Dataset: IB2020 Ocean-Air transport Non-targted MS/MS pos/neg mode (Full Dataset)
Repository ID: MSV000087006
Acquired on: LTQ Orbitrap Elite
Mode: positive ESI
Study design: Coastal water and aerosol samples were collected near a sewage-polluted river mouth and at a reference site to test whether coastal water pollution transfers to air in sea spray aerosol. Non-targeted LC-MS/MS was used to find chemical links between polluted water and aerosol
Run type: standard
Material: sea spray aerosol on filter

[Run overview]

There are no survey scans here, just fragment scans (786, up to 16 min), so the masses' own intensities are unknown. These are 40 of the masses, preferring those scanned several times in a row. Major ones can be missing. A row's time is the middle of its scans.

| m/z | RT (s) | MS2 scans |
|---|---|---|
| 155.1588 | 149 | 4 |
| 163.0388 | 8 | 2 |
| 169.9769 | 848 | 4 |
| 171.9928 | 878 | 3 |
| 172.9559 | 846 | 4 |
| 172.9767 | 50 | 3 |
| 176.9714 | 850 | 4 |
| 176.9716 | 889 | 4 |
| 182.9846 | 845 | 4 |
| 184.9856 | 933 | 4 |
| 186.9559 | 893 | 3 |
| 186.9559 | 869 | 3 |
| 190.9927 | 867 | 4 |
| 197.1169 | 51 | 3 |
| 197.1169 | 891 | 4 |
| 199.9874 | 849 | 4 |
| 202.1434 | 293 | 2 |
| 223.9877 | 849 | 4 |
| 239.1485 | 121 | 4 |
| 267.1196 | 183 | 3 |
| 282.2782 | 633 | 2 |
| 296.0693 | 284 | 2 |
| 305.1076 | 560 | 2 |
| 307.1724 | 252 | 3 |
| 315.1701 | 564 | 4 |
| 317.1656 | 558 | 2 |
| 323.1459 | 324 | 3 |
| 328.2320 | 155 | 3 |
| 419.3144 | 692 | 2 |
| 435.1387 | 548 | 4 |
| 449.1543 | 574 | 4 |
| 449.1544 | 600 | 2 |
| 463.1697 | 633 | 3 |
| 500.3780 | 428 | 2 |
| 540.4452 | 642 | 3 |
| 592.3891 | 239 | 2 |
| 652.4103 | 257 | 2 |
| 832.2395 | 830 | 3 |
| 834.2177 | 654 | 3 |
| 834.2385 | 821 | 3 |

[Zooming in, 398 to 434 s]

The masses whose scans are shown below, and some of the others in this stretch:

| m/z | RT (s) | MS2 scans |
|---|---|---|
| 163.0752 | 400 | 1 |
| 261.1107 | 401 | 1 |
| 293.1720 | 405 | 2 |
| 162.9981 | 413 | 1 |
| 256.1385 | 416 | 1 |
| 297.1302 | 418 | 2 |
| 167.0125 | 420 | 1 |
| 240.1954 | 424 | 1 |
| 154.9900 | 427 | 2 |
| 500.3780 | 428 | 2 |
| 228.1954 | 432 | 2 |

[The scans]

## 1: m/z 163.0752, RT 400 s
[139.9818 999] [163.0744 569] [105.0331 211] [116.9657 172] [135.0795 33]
Composition C10H11O2+; not identified further.

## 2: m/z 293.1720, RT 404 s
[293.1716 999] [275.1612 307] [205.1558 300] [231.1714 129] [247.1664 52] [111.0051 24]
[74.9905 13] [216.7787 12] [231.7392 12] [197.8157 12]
Ion C15H26NaO4+, likely [M+Na]+ of C15H26O4; structure open.
Peak formulas, by exact mass:
  m/z 111.0051 C3H4NaO3+ loss of C12H22O
  m/z 205.1558 C12H22NaO+ loss of C3H4O3
  m/z 231.1714 C14H24NaO+ loss of CH2O3
  m/z 247.1664 C14H24NaO2+ loss of CH2O2
  m/z 275.1612 C15H24NaO3+ loss of H2O
  m/z 293.1716 C15H26NaO4+ (precursor)

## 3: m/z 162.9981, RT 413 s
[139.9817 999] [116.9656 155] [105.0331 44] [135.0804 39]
Likely inorganic or metal-containing ion.

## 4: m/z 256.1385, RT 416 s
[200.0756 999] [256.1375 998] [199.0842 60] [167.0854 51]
Tentative composition C11H20N5S+. What was isolated is the M+2 isotope of that ion.

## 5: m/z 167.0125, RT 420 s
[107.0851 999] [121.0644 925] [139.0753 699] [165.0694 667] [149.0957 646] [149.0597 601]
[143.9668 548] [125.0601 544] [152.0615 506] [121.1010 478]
Likely inorganic or metal-containing ion. This scan alone may not settle the call.

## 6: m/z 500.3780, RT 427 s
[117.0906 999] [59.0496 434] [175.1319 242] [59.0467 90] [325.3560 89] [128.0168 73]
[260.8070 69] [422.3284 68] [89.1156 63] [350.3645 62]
[M+NH4]+ of C24H50O9; a weak lead is PPG (8), CC(O)COC(C)COC(C)COC(C)COC(C)COC(C)COC(C)COC(C)CO or something close to it. Class: Organooxygen compounds. This scan alone may not settle the call.
Peak formulas, by exact mass:
  m/z 59.0496 C3H7O+
  m/z 117.0906 C6H13O2+
  m/z 175.1319 C9H19O3+
Chance of each structure for C24H50O9 [M+NH4]+:
  PPG (8), CC(O)COC(C)COC(C)COC(C)COC(C)COC(C)COC(C)COC(C)CO (0.17)
  CC(O)COC(C)COC(C)COC(C)COCC(C)OCC(C)OCC(C)OCC(C)O (0.03)
  not listed (0.80)

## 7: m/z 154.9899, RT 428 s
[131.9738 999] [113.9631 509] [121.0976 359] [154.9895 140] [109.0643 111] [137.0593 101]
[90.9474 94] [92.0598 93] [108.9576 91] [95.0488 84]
Reads as iron adduct ion (FeC4H7N2O+).

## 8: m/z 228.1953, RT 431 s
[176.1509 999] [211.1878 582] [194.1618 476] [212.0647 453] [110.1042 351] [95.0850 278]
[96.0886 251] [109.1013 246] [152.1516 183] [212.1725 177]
Tentative composition C13H26NO2+. Much of the strong signal is not assigned to this ion.

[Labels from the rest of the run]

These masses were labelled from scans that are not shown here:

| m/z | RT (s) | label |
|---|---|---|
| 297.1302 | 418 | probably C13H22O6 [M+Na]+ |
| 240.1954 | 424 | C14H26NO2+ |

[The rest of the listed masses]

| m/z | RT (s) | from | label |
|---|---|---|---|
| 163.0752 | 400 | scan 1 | probably C10H11O2+ |
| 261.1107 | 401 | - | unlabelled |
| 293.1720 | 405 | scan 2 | probably C15H26O4 [M+Na]+ |
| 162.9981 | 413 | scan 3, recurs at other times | probably an inorganic or metal-containing ion (perhaps background, or a peak's tail) |
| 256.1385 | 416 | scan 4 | perhaps an isotope peak of C11H20N5S+ |
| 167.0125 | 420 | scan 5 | probably an inorganic or metal-containing ion |
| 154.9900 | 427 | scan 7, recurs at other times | probably an iron adduct ion (perhaps background, or a peak's tail) |
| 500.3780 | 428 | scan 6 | tentatively PPG (8) or an isomer, C24H50O9 [M+NH4]+, usually a lab contaminant |
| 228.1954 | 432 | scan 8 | tentatively C13H26NO2+ (the spectrum may be mixed) |